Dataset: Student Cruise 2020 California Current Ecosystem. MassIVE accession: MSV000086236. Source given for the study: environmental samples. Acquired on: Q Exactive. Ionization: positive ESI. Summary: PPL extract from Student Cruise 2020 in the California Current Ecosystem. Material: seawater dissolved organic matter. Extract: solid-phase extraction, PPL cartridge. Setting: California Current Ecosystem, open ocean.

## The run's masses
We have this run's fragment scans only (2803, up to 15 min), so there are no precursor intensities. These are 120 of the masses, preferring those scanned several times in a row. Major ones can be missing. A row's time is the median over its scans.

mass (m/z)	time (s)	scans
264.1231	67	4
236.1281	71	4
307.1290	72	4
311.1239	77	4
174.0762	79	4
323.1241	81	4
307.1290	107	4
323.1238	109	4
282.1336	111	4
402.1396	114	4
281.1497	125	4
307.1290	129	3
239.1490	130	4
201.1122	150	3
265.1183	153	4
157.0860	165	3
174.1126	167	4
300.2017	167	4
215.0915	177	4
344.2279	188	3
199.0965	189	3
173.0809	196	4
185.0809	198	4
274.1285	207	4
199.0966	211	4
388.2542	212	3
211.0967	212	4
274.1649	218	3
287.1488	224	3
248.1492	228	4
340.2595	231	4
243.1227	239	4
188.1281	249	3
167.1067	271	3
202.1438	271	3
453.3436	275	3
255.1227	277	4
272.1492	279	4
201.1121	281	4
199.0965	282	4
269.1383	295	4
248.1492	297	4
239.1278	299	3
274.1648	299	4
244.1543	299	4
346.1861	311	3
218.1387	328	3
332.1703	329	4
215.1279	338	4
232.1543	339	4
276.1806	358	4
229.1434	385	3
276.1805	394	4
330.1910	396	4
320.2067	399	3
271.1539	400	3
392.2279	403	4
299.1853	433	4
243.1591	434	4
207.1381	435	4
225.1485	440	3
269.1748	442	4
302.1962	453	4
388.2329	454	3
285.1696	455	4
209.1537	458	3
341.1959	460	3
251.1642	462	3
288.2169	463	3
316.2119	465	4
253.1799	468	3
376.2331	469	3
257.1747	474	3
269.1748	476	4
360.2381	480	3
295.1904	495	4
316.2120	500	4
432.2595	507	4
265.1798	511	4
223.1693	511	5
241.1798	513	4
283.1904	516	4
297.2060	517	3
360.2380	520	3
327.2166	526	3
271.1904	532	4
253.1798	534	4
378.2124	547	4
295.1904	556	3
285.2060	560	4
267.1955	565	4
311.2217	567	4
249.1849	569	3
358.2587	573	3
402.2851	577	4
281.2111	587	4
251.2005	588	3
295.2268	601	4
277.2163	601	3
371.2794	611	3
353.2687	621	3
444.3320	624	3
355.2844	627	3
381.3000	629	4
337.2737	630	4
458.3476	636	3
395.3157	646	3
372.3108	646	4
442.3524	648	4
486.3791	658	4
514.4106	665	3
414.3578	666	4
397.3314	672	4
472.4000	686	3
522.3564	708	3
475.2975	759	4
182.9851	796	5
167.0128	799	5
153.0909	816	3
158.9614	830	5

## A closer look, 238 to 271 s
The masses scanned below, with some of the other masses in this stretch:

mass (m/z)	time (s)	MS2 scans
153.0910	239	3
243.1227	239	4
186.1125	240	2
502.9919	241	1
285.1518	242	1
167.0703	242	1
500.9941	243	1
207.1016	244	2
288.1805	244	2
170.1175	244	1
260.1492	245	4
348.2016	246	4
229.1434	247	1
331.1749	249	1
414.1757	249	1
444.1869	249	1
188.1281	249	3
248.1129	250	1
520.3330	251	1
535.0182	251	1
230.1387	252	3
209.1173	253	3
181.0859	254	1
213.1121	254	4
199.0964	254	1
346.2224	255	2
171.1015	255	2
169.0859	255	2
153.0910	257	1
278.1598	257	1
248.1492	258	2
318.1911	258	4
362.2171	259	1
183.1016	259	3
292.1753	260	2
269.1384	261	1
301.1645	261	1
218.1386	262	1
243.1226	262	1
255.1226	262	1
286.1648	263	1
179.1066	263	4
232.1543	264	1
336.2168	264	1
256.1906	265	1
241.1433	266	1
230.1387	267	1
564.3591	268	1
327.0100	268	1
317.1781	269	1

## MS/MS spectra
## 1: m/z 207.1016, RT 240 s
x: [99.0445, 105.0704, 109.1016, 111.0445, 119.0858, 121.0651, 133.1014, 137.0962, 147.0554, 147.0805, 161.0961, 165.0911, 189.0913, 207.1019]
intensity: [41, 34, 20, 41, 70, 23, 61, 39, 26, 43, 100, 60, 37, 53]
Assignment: Ion formula C12H15O3+; adduct and structure open.
Peaks:
99.0445 = C5H7O2+
105.0704 = C8H9+
109.1016 = C8H13+
111.0445 = C6H7O2+
119.0858 = C9H11+
121.0651 = C8H9O+
147.0805 = C10H11O+
161.0961 = C11H13O+
165.0911 = C10H13O2+
189.0913 = C12H13O2+
207.1019 = precursor

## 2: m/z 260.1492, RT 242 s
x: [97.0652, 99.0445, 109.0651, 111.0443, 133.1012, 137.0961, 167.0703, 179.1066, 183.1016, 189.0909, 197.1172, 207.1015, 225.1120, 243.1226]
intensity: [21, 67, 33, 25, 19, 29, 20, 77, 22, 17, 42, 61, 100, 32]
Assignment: C12H22NO5+; most likely C12H18O5 as [M+NH4]+. No structure assigned.
Peaks:
97.0652 = C6H9O+
99.0445 = C5H7O2+
109.0651 = C7H9O+
111.0443 = C6H7O2+
167.0703 = C9H11O3+
179.1066 = C11H15O2+
183.1016 = C10H15O3+
189.0909 = C12H13O2+
197.1172 = C11H17O3+
207.1015 = C12H15O3+
225.1120 = C12H17O4+
243.1226 = C12H19O5+

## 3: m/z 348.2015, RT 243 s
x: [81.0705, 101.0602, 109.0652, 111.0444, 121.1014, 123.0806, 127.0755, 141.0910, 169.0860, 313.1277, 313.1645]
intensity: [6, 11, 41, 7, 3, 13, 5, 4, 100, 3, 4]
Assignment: C16H30NO7+; most likely C16H26O7 as [M+NH4]+. No structure assigned.
Peaks:
81.0705 = C6H9+
101.0602 = C5H9O2+
109.0652 = C7H9O+
111.0444 = C6H7O2+
127.0755 = C7H11O2+
169.0860 = C9H13O3+
313.1645 = C16H25O6+

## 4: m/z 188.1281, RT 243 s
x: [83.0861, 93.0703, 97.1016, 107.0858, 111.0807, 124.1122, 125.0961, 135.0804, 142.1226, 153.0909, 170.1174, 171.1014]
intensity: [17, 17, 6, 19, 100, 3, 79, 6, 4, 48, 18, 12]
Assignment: Ion formula C9H18NO3+; adduct and structure open. Likely class: Fatty Acyls.
Peaks:
83.0861 = C6H11+
93.0703 = C7H9+
97.1016 = C7H13+
107.0858 = C8H11+
111.0807 = C7H11O+
135.0804 = C9H11O+
153.0909 = C9H13O2+
170.1174 = C9H16NO2+
171.1014 = C9H15O3+

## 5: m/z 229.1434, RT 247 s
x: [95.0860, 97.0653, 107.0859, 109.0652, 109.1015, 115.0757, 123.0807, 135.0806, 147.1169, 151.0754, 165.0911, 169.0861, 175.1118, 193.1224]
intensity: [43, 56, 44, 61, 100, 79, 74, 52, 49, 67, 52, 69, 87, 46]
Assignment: Ion formula C12H21O4+; adduct and structure open.
Peaks:
95.0860 = C7H11+
97.0653 = C6H9O+
107.0859 = C8H11+
109.0652 = C7H9O+
109.1015 = C8H13+
115.0757 = C6H11O2+
135.0806 = C9H11O+
151.0754 = C9H11O2+
165.0911 = C10H13O2+
169.0861 = C9H13O3+
175.1118 = C12H15O+
193.1224 = C12H17O2+

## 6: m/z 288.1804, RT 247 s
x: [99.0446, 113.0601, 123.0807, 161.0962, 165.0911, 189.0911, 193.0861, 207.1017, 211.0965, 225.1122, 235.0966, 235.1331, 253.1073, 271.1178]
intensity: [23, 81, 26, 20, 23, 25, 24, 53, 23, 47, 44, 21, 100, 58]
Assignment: C14H26NO5+; most likely C14H22O5 as [M+NH4]+. No structure assigned.
Peaks:
99.0446 = C5H7O2+
113.0601 = C6H9O2+
161.0962 = C11H13O+
189.0911 = C12H13O2+
193.0861 = C11H13O3+
207.1017 = C12H15O3+
211.0965 = C11H15O4+
225.1122 = C12H17O4+
235.1331 = C14H19O3+

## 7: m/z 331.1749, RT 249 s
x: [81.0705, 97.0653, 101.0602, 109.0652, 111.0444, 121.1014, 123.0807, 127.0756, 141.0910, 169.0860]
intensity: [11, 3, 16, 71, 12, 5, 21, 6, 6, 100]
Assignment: Best ion formula, uncertain: C16H27O7+.
Peaks:
81.0705 = C6H9+
101.0602 = C5H9O2+
109.0652 = C7H9O+
111.0444 = C6H7O2+
127.0756 = C7H11O2+
141.0910 = C8H13O2+
169.0860 = C9H13O3+

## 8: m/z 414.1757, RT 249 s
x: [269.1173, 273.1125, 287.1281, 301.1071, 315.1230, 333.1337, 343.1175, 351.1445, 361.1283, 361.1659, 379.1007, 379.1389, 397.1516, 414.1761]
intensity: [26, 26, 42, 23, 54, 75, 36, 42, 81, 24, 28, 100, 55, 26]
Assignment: C19H28NO9+; most likely C19H24O9 as [M+NH4]+. No structure assigned.
Peaks:
269.1173 = C17H17O3+
273.1125 = C16H17O4+
287.1281 = C17H19O4+
301.1071 = C17H17O5+
315.1230 = C18H19O5+
333.1337 = C18H21O6+
351.1445 = C18H23O7+
361.1283 = C19H21O7+
379.1389 = C19H23O8+
397.1516 = C19H25O9+
414.1761 = precursor

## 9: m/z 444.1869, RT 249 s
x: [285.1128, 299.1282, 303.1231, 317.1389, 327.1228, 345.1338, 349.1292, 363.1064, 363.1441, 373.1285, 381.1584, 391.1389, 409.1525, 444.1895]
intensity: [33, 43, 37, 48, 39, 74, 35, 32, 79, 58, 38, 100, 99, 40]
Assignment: C20H30NO10+; most likely C20H26O10 as [M+NH4]+. No structure assigned.
Peaks:
285.1128 = C17H17O4+
299.1282 = C18H19O4+
303.1231 = C17H19O5+
317.1389 = C18H21O5+
327.1228 = C19H19O5+
345.1338 = C19H21O6+
349.1292 = C18H21O7+
363.1441 = C19H23O7+
373.1285 = C20H21O7+
391.1389 = C20H23O8+
444.1895 = precursor

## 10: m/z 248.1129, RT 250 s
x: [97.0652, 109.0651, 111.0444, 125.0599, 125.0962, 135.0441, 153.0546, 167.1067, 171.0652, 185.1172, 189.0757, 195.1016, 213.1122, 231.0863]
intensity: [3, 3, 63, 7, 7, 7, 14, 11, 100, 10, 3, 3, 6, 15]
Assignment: C10H18NO6+; most likely C10H14O6 as [M+NH4]+. No structure assigned.
Peaks:
111.0444 = C6H7O2+
125.0599 = C7H9O2+
135.0441 = C8H7O2+
153.0546 = C8H9O3+
171.0652 = C8H11O4+
231.0863 = C10H15O6+

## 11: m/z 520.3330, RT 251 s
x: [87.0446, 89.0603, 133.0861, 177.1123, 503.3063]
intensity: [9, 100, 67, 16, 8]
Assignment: Level 2: undecaethylene glycol | C22H46O12 | [M+NH4]+ | OCCOCCOCCOCCOCCOCCOCCOCCOCCOCCOCCO. Compound class: Organooxygen compounds.
Peaks:
87.0446 = C4H7O2+
89.0603 = C4H9O2+ (*CCOCCO)
177.1123 = C8H17O4+ (*CCOCCOCCOCCO)
503.3063 = C22H47O12+

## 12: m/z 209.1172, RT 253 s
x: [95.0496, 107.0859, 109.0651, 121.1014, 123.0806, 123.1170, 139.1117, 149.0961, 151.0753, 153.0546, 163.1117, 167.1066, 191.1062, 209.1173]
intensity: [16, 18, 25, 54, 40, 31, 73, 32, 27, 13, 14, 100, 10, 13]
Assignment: Ion formula C12H17O3+; adduct and structure open.
Peaks:
95.0496 = C6H7O+
107.0859 = C8H11+
109.0651 = C7H9O+
139.1117 = C9H15O+
149.0961 = C10H13O+
151.0753 = C9H11O2+
153.0546 = C8H9O3+
163.1117 = C11H15O+
167.1066 = C10H15O2+
209.1173 = precursor

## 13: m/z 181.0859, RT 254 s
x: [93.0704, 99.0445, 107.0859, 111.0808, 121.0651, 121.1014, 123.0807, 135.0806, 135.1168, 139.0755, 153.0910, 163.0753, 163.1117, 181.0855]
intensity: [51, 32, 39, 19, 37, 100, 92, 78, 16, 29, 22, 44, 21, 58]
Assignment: Ion formula C10H13O3+; adduct and structure open.
Peaks:
93.0704 = C7H9+
99.0445 = C5H7O2+
107.0859 = C8H11+
111.0808 = C7H11O+
121.0651 = C8H9O+
135.0806 = C9H11O+
153.0910 = C9H13O2+
163.0753 = C10H11O2+
181.0855 = precursor

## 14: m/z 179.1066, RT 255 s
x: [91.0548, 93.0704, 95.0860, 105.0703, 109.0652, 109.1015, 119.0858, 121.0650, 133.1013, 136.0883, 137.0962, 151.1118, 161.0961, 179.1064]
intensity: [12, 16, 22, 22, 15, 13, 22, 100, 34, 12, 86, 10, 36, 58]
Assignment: Ion formula C11H15O2+; adduct and structure open. Likely class: Organooxygen compounds.
Peaks:
91.0548 = C7H7+
93.0704 = C7H9+
95.0860 = C7H11+
105.0703 = C8H9+
109.0652 = C7H9O+
109.1015 = C8H13+
119.0858 = C9H11+
121.0650 = C8H9O+
136.0883 = C9H12O+•
151.1118 = C10H15O+
161.0961 = C11H13O+
179.1064 = precursor

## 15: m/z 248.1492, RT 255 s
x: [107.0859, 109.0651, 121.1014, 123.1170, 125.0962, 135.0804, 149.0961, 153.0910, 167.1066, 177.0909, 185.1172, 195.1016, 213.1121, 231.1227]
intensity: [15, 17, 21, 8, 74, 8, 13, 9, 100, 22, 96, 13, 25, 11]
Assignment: C11H22NO5+; most likely C11H18O5 as [M+NH4]+. No structure assigned.
Peaks:
107.0859 = C8H11+
109.0651 = C7H9O+
135.0804 = C9H11O+
149.0961 = C10H13O+
153.0910 = C9H13O2+
167.1066 = C10H15O2+
177.0909 = C11H13O2+
185.1172 = C10H17O3+
195.1016 = C11H15O3+
213.1121 = C11H17O4+
231.1227 = C11H19O5+

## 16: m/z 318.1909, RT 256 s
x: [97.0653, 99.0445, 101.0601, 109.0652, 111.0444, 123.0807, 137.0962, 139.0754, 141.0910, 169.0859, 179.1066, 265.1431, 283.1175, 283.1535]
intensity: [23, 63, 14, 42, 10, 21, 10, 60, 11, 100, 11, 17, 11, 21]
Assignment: C15H28NO6+; most likely C15H24O6 as [M+NH4]+. No structure assigned.
Peaks:
97.0653 = C6H9O+
99.0445 = C5H7O2+
101.0601 = C5H9O2+
109.0652 = C7H9O+
111.0444 = C6H7O2+
141.0910 = C8H13O2+
169.0859 = C9H13O3+

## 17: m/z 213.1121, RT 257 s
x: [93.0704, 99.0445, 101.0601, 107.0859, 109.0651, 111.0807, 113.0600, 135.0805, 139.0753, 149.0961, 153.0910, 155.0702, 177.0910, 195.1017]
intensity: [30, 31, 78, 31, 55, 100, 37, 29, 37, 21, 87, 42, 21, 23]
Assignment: Ion formula C11H17O4+; adduct and structure open. This scan alone may not settle the call.
Peaks:
93.0704 = C7H9+
99.0445 = C5H7O2+
101.0601 = C5H9O2+
107.0859 = C8H11+
109.0651 = C7H9O+
111.0807 = C7H11O+
113.0600 = C6H9O2+
135.0805 = C9H11O+
149.0961 = C10H13O+
153.0910 = C9H13O2+
155.0702 = C8H11O3+
177.0910 = C11H13O2+
195.1017 = C11H15O3+

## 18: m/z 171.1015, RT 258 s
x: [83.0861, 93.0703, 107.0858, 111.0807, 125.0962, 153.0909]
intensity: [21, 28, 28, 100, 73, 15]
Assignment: Ion formula C9H15O3+; adduct and structure open. Likely class: Lactones.
Peaks:
83.0861 = C6H11+
93.0703 = C7H9+
107.0858 = C8H11+
111.0807 = C7H11O+
153.0909 = C9H13O2+

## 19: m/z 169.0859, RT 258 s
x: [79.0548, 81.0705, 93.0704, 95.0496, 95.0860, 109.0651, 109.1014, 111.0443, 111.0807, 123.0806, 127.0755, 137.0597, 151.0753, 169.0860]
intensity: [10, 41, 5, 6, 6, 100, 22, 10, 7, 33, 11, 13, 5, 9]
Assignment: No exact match. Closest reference: Vanylglycol, COc1cc(C(O)CO)ccc1O ([M+H-H2O]+ 167.0703), shifted by +2.0157 (+H2). 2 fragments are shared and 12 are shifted. That gives C9H13O3+. Probably two more hydrogens (a reduced form); the site is not known. The formula is firmer than the structure.
Peaks:
79.0548 = C6H7+
81.0705 = C6H9+
93.0704 = C7H9+
95.0496 = C6H7O+
95.0860 = C7H11+
109.0651 = C7H9O+
111.0443 = C6H7O2+
111.0807 = C7H11O+
127.0755 = C7H11O2+
137.0597 = C8H9O2+
151.0753 = C9H11O2+
169.0860 = precursor

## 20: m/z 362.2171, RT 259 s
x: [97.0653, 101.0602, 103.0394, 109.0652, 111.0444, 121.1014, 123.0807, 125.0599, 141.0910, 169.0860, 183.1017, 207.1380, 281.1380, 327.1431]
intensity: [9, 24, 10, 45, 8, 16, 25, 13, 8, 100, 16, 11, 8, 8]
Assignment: C17H32NO7+; most likely C17H28O7 as [M+NH4]+. No structure assigned.
Peaks:
97.0653 = C6H9O+
101.0602 = C5H9O2+
103.0394 = C4H7O3+
109.0652 = C7H9O+
111.0444 = C6H7O2+
125.0599 = C7H9O2+
141.0910 = C8H13O2+
169.0860 = C9H13O3+
183.1017 = C10H15O3+

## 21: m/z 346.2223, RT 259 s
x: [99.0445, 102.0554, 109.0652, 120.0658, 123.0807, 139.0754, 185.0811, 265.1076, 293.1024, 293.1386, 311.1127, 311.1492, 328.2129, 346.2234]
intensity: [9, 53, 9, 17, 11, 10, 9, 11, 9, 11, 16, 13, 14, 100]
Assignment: Best ion formula, uncertain: C17H32NO6+.
Peaks:
99.0445 = C5H7O2+
102.0554 = C4H8NO2+
109.0652 = C7H9O+
120.0658 = C4H10NO3+
185.0811 = C9H13O4+
328.2129 = C17H30NO5+
346.2234 = precursor

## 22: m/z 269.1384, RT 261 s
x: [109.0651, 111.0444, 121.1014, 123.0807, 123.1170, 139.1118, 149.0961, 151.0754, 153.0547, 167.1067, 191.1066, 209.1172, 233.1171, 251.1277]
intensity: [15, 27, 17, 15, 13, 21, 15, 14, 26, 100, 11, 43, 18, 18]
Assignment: Ion formula C14H21O5+; adduct and structure open. Another ion of the same compound would help confirm this.
Peaks:
109.0651 = C7H9O+
111.0444 = C6H7O2+
139.1118 = C9H15O+
149.0961 = C10H13O+
151.0754 = C9H11O2+
153.0547 = C8H9O3+
167.1067 = C10H15O2+
191.1066 = C12H15O2+
209.1172 = C12H17O3+
233.1171 = C14H17O3+
251.1277 = C14H19O4+

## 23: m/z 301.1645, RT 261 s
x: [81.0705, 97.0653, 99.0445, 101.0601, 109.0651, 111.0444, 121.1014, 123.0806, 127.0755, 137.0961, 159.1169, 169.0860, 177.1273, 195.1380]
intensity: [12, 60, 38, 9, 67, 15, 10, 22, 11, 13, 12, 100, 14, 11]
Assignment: Ion formula C15H25O6+; adduct and structure open.
Peaks:
81.0705 = C6H9+
97.0653 = C6H9O+
99.0445 = C5H7O2+
101.0601 = C5H9O2+
109.0651 = C7H9O+
111.0444 = C6H7O2+
127.0755 = C7H11O2+
159.1169 = C12H15+
169.0860 = C9H13O3+
177.1273 = C12H17O+
195.1380 = C12H19O2+

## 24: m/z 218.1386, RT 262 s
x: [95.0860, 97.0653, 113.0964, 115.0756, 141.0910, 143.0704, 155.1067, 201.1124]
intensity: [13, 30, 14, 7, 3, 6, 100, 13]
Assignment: Ion formula C10H20NO4+; adduct and structure open.
Peaks:
95.0860 = C7H11+
97.0653 = C6H9O+
113.0964 = C7H13O+
115.0756 = C6H11O2+
143.0704 = C7H11O3+
155.1067 = C9H15O2+
201.1124 = C10H17O4+

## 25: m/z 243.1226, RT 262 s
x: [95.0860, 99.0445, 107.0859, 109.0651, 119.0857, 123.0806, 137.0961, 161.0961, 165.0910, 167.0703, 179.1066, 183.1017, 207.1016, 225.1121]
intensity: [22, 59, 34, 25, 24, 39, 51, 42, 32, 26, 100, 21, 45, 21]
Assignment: C12H19O5+; most likely C12H18O5 as [M+H]+. No structure assigned.
Peaks:
95.0860 = C7H11+
99.0445 = C5H7O2+
107.0859 = C8H11+
109.0651 = C7H9O+
119.0857 = C9H11+
161.0961 = C11H13O+
165.0910 = C10H13O2+
167.0703 = C9H11O3+
179.1066 = C11H15O2+
183.1017 = C10H15O3+
207.1016 = C12H15O3+
225.1121 = C12H17O4+

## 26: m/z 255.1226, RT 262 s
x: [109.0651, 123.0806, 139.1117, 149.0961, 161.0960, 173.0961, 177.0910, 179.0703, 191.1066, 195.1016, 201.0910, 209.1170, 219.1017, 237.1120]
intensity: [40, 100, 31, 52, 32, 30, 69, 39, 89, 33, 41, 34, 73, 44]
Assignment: C13H19O5+; most likely C13H18O5 as [M+H]+. No structure assigned.
Structure candidates for C13H18O5 [M+H]+, most likely first:
0.18 CC12CCC3CCCC4CC(=O)OC(O1)C34OO2
0.03 CC(=O)C(CC(=O)O)C1=C(O)CC(C)(C)CC1=O
0.79 none of these
Peaks:
109.0651 = C7H9O+
139.1117 = C9H15O+
149.0961 = C10H13O+
161.0960 = C11H13O+
173.0961 = C12H13O+
177.0910 = C11H13O2+
179.0703 = C10H11O3+
191.1066 = C12H15O2+
195.1016 = C11H15O3+
201.0910 = C13H13O2+
209.1170 = C12H17O3+
219.1017 = C13H15O3+
237.1120 = C13H17O4+

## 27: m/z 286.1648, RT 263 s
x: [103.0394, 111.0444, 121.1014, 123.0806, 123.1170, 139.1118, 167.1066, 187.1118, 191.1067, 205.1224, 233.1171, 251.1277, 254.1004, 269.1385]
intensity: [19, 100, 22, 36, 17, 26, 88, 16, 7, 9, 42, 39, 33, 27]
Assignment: C14H24NO5+; most likely C14H20O5 as [M+NH4]+. No structure assigned.
Peaks:
103.0394 = C4H7O3+
111.0444 = C6H7O2+
139.1118 = C9H15O+
167.1066 = C10H15O2+
187.1118 = C13H15O+
191.1067 = C12H15O2+
205.1224 = C13H17O2+
233.1171 = C14H17O3+
251.1277 = C14H19O4+
269.1385 = C14H21O5+

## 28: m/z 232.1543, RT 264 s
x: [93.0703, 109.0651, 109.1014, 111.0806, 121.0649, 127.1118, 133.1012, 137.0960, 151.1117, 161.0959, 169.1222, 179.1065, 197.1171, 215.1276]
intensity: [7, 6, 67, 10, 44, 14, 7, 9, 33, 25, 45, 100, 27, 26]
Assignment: C11H22NO4+; most likely C11H18O4 as [M+NH4]+. No structure assigned.
Peaks:
93.0703 = C7H9+
109.0651 = C7H9O+
109.1014 = C8H13+
111.0806 = C7H11O+
121.0649 = C8H9O+
127.1118 = C8H15O+
151.1117 = C10H15O+
161.0959 = C11H13O+
169.1222 = C10H17O2+
179.1065 = C11H15O2+
197.1171 = C11H17O3+
215.1276 = C11H19O4+

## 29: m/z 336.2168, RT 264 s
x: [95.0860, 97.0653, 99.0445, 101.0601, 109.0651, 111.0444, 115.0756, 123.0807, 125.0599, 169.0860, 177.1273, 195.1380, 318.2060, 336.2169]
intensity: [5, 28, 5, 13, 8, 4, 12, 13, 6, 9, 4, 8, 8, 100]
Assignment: Ion formula C19H30NO4+; adduct and structure open.
Peaks:
95.0860 = C7H11+
97.0653 = C6H9O+
99.0445 = C5H7O2+
101.0601 = C5H9O2+
109.0651 = C7H9O+
111.0444 = C6H7O2+
115.0756 = C6H11O2+
125.0599 = C7H9O2+
169.0860 = C9H13O3+
177.1273 = C12H17O+
195.1380 = C12H19O2+
336.2169 = precursor

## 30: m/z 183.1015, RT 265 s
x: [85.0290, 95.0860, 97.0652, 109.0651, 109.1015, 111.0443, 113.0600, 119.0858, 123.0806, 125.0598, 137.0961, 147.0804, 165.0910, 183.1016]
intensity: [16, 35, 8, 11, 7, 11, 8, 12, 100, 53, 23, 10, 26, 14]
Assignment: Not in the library, but it fragments like a known compound (COc1ccc(OC)c(CCN)c1) offset by +0.9840 = +O -HN. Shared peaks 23, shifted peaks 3. Likely C10H14O3, observed as [M+H]+. The formula is firmer than the structure.
Peaks:
95.0860 = C7H11+
97.0652 = C6H9O+
109.0651 = C7H9O+
109.1015 = C8H13+
111.0443 = C6H7O2+
113.0600 = C6H9O2+
119.0858 = C9H11+
125.0598 = C7H9O2+
147.0804 = C10H11O+
165.0910 = C10H13O2+
183.1016 = precursor

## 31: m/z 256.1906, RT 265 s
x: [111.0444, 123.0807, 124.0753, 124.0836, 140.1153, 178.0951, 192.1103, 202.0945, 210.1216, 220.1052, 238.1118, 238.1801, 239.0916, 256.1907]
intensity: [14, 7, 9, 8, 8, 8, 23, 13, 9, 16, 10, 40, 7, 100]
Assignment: Best ion formula, uncertain: C14H26NO3+.

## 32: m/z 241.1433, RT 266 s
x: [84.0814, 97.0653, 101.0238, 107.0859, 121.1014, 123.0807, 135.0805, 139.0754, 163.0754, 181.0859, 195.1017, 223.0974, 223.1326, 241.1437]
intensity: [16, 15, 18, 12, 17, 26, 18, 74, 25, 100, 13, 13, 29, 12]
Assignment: Ion C13H21O4+; neutral C13H20O4, RDBE 4; structure open.
Peaks:
97.0653 = C6H9O+
101.0238 = C4H5O3+
107.0859 = C8H11+
135.0805 = C9H11O+
163.0754 = C10H11O2+
181.0859 = C10H13O3+
195.1017 = C11H15O3+
223.1326 = C13H19O3+
241.1437 = precursor

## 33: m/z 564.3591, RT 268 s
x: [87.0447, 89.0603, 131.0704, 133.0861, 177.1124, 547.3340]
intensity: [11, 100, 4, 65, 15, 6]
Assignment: Level 3: C24H50O13 | [M+NH4]+ | dodecaethylene glycol or isomer | OCCOCCOCCOCCOCCOCCOCCOCCOCCOCCOCCOCCO. Class: Organic oxygen compounds / Organooxygen compounds.
Peaks:
87.0447 = C4H7O2+
89.0603 = C4H9O2+
131.0704 = C6H11O3+
177.1124 = C8H17O4+
547.3340 = C24H51O13+

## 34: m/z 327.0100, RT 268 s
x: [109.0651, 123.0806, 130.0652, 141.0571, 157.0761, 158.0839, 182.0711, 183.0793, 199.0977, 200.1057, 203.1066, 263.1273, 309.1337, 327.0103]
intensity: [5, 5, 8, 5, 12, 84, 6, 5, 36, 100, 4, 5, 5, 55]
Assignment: Low-mass fragments fit 109.0651 C7H9O+. No formula scored well. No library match.

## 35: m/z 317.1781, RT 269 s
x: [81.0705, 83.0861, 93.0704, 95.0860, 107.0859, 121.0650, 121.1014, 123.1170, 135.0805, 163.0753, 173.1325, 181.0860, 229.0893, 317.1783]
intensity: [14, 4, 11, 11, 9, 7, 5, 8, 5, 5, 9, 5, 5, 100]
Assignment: Formula candidates: C16H29O4S+, score 0.89; C19H26ClN2+, score 0.11. The first would be C16H28O4S as [M+H]+. If C16H29O4S+: fragment formulas: 229.0893 C11H17O3S+, 181.0860 C10H13O3+, 173.1325 C13H17+, 163.0753 C10H11O2+, 135.0805 C9H11O+, 121.0650 C8H9O+, 107.0859 C8H11+, 95.0860 C7H11+, 93.0704 C7H9+, 83.0861 C6H11+, 81.0705 C6H9+. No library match.

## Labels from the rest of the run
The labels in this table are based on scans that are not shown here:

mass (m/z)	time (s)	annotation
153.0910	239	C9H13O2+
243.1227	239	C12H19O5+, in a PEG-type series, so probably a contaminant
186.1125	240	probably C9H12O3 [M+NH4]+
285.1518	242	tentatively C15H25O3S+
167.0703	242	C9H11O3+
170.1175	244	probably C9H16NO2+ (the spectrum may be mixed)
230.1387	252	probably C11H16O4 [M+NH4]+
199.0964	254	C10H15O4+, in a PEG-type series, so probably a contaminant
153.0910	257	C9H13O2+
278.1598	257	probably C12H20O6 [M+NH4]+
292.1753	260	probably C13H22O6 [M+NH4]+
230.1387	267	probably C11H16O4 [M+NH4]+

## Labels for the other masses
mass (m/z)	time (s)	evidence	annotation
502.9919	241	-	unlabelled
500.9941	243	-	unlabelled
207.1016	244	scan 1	C12H15O3+
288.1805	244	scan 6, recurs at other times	probably C14H22O5 [M+NH4]+ (perhaps background, or a peak's tail)
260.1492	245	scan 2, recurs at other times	probably C12H18O5 [M+NH4]+ (perhaps background, or a peak's tail)
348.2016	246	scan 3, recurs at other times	probably C16H26O7 [M+NH4]+ (perhaps background, or a peak's tail)
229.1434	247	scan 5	C12H21O4+
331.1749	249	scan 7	tentatively C16H27O7+, in a PEG-type series, so probably a contaminant
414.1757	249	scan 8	probably C19H24O9 [M+NH4]+
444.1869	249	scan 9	probably C20H26O10 [M+NH4]+
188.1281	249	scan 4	C9H18NO3+
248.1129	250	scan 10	probably C10H14O6 [M+NH4]+
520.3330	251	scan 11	putatively undecaethylene glycol, C22H46O12 [M+NH4]+, usually a lab contaminant
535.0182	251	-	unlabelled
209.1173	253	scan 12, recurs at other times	C12H17O3+ (perhaps background, or a peak's tail)
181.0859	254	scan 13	C10H13O3+
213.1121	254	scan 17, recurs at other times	probably C11H17O4+ (perhaps background, or a peak's tail)
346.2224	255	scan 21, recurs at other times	tentatively C17H32NO6+ (perhaps background, or a peak's tail)
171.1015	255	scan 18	C9H15O3+
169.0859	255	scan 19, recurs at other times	C9H13O3+ (perhaps background, or a peak's tail)
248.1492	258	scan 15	probably C11H18O5 [M+NH4]+
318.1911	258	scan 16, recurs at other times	probably C15H24O6 [M+NH4]+ (perhaps background, or a peak's tail)
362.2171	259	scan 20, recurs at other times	probably C17H28O7 [M+NH4]+ (perhaps background, or a peak's tail)
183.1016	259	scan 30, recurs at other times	probably C10H14O3 [M+H]+ (perhaps background, or a peak's tail)
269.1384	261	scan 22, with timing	probably [M+H]+ of the molecule that gives 286.1648 (C14H20O5)
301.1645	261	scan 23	C15H25O6+
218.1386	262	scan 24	C10H20NO4+
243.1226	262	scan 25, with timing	probably [M+H-H2O]+ of the molecule that gives 278.1598 (C12H20O6)
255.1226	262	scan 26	probably C13H18O5 [M+H]+
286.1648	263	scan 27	probably C14H20O5 [M+NH4]+
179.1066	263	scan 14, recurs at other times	C11H15O2+ (perhaps background, or a peak's tail)
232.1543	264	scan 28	probably C11H18O4 [M+NH4]+
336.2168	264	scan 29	C19H30NO4+
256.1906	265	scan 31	tentatively C14H26NO3+
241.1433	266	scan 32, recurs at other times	C13H21O4+ (perhaps background, or a peak's tail)
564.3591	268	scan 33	tentatively dodecaethylene glycol or an isomer, C24H50O13 [M+NH4]+, usually a lab contaminant
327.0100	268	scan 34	unlabelled
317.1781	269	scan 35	unlabelled

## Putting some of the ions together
- At 257 s, 2 masses probably come from one molecule, C12H20O6: 278.1598 [M+NH4]+ and 243.1226 [M+H-H2O]+.
- At 263 s, 2 masses probably come from one molecule, C14H20O5: 286.1648 [M+NH4]+ and 269.1384 [M+H]+.